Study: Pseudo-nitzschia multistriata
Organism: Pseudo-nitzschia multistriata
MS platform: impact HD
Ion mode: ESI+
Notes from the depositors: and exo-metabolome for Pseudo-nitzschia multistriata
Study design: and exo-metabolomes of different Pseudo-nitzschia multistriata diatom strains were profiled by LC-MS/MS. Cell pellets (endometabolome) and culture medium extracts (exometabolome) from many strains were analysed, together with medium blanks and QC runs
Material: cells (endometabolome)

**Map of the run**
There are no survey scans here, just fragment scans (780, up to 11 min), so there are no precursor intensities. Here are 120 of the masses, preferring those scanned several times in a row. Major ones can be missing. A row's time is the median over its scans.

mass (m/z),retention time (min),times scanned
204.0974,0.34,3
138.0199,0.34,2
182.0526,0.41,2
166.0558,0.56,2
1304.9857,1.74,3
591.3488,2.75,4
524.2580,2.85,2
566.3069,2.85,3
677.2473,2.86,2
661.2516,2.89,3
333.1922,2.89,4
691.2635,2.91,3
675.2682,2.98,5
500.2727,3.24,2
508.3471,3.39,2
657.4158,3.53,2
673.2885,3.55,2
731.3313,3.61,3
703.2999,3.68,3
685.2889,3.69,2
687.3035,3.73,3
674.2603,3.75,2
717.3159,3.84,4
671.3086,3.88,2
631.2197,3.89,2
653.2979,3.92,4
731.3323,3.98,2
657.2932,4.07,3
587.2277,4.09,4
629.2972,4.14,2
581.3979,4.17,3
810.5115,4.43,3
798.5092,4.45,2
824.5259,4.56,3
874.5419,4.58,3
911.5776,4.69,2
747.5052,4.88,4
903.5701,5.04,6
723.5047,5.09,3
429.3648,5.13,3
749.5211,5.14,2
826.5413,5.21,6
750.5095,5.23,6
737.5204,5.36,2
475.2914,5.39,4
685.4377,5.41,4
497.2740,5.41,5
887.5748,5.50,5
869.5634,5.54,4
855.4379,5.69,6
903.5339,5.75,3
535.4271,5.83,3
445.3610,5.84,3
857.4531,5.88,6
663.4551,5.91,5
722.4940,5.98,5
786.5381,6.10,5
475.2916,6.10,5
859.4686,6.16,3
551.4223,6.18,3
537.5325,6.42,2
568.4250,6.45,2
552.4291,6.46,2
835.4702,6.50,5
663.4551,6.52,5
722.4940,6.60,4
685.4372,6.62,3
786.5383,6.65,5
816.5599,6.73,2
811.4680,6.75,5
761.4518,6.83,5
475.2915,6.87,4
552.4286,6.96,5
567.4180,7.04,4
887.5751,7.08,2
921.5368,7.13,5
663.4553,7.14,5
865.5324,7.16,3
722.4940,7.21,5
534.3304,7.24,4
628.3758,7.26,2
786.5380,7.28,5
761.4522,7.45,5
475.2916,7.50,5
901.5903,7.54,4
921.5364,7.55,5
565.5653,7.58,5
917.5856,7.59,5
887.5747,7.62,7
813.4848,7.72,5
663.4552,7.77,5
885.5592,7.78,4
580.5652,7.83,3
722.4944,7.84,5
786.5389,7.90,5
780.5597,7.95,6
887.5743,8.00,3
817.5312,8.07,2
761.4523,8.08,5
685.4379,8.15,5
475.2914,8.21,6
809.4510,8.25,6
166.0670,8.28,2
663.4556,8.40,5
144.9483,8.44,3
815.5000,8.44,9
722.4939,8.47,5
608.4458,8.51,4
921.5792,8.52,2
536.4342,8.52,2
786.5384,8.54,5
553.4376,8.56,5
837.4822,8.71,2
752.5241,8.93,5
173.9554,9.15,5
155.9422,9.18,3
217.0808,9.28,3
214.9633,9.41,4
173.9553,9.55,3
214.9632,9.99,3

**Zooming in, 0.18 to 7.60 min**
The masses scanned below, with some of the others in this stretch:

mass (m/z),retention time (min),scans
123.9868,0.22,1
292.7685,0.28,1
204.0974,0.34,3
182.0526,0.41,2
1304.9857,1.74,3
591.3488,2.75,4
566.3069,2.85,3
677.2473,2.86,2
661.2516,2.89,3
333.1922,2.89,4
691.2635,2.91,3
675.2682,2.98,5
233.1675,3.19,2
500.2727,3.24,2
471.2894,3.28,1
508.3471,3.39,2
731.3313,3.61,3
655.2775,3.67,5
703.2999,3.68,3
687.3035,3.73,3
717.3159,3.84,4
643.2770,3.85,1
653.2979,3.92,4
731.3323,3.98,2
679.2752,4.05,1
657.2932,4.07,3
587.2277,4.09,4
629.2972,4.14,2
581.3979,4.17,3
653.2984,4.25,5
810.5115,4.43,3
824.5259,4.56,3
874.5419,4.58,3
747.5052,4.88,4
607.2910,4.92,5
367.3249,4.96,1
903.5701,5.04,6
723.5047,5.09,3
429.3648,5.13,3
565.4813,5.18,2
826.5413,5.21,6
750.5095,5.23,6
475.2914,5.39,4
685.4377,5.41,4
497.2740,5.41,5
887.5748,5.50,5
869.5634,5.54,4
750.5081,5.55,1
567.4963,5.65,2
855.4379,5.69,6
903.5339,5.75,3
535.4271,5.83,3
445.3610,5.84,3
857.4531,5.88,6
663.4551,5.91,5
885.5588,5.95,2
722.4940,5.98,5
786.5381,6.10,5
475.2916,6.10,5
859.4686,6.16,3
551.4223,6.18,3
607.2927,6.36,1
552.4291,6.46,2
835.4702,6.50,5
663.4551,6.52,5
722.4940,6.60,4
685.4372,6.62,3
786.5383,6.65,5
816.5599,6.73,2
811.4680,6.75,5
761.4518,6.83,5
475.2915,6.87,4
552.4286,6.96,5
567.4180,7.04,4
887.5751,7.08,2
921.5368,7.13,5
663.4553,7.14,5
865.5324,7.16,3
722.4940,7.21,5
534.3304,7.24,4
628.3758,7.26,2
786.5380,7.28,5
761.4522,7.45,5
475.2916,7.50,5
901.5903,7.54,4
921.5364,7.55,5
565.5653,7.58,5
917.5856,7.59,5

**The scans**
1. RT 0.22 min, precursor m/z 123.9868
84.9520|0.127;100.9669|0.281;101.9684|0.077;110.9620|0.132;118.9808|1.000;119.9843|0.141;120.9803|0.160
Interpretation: Likely inorganic or metal-containing ion.

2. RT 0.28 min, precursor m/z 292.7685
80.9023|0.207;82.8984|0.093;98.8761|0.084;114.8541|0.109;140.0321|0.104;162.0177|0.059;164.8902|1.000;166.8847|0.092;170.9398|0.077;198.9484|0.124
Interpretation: Likely inorganic or metal-containing ion.

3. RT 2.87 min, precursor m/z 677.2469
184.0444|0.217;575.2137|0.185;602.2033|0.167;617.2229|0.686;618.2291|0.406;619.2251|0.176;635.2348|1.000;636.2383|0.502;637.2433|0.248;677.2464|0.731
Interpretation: Precursor loses C2H2O to 635.2348, C2H4O2 to 617.2229.

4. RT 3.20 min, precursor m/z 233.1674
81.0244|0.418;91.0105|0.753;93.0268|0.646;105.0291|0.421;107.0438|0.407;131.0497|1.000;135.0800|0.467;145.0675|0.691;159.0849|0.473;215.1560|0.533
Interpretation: Precursor loses H2O to 215.1560.

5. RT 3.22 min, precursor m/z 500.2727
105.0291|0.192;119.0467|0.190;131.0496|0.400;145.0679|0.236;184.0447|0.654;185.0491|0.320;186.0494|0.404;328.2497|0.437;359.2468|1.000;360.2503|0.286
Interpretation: No confident match or formula.

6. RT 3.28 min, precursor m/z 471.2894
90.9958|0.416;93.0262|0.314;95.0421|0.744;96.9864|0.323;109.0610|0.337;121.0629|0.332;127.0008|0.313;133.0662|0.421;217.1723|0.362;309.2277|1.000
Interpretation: Not annotated.

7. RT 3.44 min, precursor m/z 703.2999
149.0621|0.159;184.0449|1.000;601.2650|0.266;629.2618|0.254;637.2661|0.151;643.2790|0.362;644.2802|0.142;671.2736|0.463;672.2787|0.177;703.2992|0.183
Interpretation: Precursor loses CH4O to 671.2736, C2H4O2 to 643.2790.

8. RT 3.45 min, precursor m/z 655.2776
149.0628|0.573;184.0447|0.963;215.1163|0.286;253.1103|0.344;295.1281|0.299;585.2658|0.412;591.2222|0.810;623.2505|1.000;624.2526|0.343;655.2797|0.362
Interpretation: Fragment formulas: 623.2505 C35H35N4O7+, 184.0447 C4H10NO7+. Best ion formula, uncertain: C36H39N4O8+. Class: Tetrapyrroles and derivatives.

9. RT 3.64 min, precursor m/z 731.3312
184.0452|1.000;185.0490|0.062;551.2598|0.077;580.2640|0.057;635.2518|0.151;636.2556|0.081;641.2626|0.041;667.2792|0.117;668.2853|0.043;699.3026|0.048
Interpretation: Formula candidates: C40H51N4O5S2+, score 0.37.

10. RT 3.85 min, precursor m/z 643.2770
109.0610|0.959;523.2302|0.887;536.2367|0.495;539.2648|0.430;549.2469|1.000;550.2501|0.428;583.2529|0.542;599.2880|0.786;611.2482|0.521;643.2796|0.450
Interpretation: Precursor loses CH4O to 611.2482.

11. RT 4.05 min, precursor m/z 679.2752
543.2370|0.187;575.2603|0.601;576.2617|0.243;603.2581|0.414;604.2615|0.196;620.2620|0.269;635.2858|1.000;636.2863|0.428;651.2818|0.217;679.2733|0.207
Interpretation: Fragments: 635.2858 C35H40N4NaO6+, 603.2581 C34H36N4NaO5+. Best ion formula, uncertain: C36H40N4NaO8+.

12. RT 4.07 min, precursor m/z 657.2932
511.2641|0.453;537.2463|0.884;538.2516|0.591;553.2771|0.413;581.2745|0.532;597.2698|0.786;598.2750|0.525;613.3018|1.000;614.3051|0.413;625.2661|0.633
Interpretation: Best ion formula, uncertain: C36H41N4O8+. Another ion of the same compound would help confirm this.

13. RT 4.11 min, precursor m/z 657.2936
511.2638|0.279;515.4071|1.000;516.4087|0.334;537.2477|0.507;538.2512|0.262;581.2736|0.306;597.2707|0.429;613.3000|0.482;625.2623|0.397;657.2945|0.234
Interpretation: Best ion formula, uncertain: C36H41N4O8+. Another ion of the same compound would help confirm this.

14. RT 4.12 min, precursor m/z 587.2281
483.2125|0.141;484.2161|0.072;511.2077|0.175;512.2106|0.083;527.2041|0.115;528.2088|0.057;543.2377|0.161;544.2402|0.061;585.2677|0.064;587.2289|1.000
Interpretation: Precursor loses CO2 to 543.2377.

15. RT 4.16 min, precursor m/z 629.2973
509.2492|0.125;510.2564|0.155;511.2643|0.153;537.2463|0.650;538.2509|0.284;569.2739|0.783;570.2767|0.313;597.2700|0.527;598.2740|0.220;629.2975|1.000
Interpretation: Precursor loses CH4O to 597.2700, C2H4O2 to 569.2739.

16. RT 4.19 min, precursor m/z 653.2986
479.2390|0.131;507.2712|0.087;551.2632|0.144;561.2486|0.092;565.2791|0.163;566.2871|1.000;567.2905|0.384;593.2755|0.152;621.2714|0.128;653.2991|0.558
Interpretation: Peaks explained: 621.2714 C36H37N4O6+, 593.2755 C35H37N4O5+, 565.2791 C34H37N4O4+, 561.2486 C34H33N4O4+. C37H41N4O7+; most likely C37H40N4O7 as [M+H]+. No structure assigned.

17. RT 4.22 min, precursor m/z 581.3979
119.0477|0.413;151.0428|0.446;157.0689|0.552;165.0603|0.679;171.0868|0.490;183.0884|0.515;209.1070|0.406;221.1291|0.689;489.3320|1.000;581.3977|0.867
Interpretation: Unassigned.

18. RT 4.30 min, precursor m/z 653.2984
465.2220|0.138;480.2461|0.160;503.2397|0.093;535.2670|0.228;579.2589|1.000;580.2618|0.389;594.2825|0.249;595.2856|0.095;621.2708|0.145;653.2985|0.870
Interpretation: Fragments: 621.2708 C36H37N4O6+, 579.2589 C34H35N4O5+, 465.2220 C35H29O+. C37H41N4O7+; most likely C37H40N4O7 as [M+H]+. No structure assigned.
Ranked candidates for C37H40N4O7 [M+H]+:
C=Cc1c2[nH]c(c1C)C=C1N=C(C(=C(O)C(=O)OC)C3=NC(=CC4=NC(=C2)C(C)=C4CC)C(C)=C3C(=O)OC)C(CCC(=O)OC)C1C, p=0.13
not listed, p=0.87

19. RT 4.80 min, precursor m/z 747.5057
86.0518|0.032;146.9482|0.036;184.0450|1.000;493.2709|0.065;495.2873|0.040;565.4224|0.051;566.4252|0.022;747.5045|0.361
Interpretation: Formula candidates: C40H73N2NaO7P+, score 0.11.

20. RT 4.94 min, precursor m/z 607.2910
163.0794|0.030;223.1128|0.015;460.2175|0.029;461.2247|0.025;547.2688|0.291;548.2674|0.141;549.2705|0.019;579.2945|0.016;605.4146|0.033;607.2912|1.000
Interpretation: Best ion formula, uncertain: C36H39N4O5+. This scan alone may not settle the call.

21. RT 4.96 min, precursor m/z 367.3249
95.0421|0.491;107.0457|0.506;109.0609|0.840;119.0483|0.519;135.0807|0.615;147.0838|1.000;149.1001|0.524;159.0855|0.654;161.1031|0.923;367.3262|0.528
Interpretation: Low-mass fragments fit 135.0807 C9H11O+.

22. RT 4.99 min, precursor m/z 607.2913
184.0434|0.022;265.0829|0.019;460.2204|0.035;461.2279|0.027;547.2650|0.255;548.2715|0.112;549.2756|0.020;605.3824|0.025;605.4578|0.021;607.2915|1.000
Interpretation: Best ion formula, uncertain: C36H39N4O5+. This scan alone may not settle the call.

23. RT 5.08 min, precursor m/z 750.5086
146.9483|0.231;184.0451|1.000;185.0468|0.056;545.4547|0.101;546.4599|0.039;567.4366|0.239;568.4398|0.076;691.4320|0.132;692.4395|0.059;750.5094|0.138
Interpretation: Formula candidates: C42H73NO8P+, score 0.79. The first would be C42H72NO8P as [M+H]+. Under C42H73NO8P+: fragment formulas: 691.4320 C39H64O8P+, 567.4366 C30H64O7P+, 545.4547 C35H61O4+, 146.9483 C3O5P+. Precursor loses C3H9N to 691.4320.

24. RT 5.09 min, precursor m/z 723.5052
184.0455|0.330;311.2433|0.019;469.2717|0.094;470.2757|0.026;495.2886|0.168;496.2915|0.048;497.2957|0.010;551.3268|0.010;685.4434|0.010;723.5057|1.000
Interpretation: Best ion formula, uncertain: C39H72NaO10+. This scan alone may not settle the call.

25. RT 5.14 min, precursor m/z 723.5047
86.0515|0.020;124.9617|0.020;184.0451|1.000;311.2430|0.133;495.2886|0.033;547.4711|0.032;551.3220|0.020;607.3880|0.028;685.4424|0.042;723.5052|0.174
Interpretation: Best ion formula, uncertain: C39H72NaO10+. This scan alone may not settle the call. Much of the strong signal is not assigned to this ion.

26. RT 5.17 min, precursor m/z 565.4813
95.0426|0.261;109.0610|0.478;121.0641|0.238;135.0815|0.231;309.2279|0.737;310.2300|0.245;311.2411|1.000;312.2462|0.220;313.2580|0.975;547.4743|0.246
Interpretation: Not annotated.

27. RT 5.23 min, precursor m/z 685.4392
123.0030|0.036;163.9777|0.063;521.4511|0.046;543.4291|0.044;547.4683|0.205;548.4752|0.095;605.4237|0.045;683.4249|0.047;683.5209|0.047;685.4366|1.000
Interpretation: Best ion formula, uncertain: C42H63NaO4P+. Another ion of the same compound would help confirm this.

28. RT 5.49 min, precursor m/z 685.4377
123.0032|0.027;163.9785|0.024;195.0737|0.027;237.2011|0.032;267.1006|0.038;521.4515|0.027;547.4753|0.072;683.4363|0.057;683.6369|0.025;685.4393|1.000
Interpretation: The ion is C42H63NaO4P+. Another ion of the same compound would help confirm this.

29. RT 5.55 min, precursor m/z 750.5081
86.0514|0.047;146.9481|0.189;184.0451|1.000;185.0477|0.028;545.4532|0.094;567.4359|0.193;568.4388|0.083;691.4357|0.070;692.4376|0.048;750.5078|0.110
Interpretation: Best ion formula, uncertain: C40H74NNaO8P+. This scan alone may not settle the call.

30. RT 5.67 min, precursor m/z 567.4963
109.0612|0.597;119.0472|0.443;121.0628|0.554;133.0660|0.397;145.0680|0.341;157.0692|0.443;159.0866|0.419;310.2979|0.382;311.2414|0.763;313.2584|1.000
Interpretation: Unassigned.

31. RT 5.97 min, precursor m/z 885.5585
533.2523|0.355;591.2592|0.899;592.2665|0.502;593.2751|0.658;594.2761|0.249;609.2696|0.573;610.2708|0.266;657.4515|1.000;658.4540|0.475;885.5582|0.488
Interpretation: Unassigned.

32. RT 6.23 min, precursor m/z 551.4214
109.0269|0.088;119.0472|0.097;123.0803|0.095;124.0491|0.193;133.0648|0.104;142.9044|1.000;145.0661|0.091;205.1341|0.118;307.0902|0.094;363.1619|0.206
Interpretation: Low-mass fragments fit 123.0803 C8H11O+.

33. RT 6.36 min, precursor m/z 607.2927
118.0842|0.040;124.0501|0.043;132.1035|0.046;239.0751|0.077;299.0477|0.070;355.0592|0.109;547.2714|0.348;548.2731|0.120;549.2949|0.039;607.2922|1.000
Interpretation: Assigned ions: 547.2714 C34H35N4O3+, 124.0501 C5H6N3O+. Best ion formula, uncertain: C36H39N4O5+. Class: Tetrapyrroles and derivatives.

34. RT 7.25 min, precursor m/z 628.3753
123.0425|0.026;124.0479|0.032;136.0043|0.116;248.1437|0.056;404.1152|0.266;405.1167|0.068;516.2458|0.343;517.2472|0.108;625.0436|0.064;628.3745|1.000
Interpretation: The ion is C38H50N3O5+. This scan alone may not settle the call.

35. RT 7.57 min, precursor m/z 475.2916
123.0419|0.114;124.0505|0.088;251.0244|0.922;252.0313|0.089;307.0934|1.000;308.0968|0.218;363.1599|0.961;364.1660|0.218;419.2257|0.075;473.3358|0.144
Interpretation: Low-mass fragments fit 124.0505 C5H6N3O+.

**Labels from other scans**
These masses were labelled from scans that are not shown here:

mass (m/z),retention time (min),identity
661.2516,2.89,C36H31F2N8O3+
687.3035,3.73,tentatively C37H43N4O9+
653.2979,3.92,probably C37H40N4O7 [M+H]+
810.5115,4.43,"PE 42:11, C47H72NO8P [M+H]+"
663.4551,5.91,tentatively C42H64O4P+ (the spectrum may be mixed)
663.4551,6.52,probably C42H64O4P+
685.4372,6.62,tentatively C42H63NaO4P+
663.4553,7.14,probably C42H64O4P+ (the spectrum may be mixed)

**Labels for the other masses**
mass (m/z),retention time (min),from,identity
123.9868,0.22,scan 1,probably an inorganic or metal-containing ion
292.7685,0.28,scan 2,probably an inorganic or metal-containing ion
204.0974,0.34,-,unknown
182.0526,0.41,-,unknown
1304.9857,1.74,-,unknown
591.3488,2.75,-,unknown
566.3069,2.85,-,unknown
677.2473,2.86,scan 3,unknown
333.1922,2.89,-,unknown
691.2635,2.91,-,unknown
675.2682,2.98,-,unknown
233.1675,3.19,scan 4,unknown
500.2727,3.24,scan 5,unknown
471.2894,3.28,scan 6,unknown
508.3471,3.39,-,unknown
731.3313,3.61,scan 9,unknown
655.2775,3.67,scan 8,tentatively C36H39N4O8+
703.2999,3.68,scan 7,unknown
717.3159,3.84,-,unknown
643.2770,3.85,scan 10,unknown
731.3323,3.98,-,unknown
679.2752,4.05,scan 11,tentatively C36H40N4NaO8+
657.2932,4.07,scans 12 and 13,tentatively C36H41N4O8+
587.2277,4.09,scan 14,unknown
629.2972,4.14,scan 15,unknown
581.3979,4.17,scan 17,unknown
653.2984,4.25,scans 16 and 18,probably C37H40N4O7 [M+H]+
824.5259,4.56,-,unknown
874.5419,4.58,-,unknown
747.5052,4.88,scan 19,unknown
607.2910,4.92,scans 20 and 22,tentatively C36H39N4O5+
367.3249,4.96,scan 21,unknown
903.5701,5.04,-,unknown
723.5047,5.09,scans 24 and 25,tentatively C39H72NaO10+
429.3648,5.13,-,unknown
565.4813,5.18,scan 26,unknown
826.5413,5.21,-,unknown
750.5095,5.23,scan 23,unknown
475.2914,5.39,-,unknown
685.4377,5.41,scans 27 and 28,tentatively C42H63NaO4P+
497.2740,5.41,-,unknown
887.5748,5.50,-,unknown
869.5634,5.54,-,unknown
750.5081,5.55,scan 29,tentatively C40H74NNaO8P+
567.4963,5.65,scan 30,unknown
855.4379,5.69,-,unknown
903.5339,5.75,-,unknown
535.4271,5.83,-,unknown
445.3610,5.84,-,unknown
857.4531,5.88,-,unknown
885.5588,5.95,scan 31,unknown
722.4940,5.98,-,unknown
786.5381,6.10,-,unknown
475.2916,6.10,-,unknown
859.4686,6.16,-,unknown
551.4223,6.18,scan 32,unknown
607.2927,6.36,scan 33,tentatively C36H39N4O5+
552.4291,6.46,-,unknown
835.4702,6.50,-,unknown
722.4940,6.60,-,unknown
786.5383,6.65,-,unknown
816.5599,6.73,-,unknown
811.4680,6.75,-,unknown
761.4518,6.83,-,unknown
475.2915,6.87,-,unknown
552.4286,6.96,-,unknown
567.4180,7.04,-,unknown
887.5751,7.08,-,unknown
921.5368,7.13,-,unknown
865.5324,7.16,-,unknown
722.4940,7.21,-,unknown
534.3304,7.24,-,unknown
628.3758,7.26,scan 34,probably C38H50N3O5+
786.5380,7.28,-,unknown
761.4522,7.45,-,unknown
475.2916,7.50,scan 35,unknown
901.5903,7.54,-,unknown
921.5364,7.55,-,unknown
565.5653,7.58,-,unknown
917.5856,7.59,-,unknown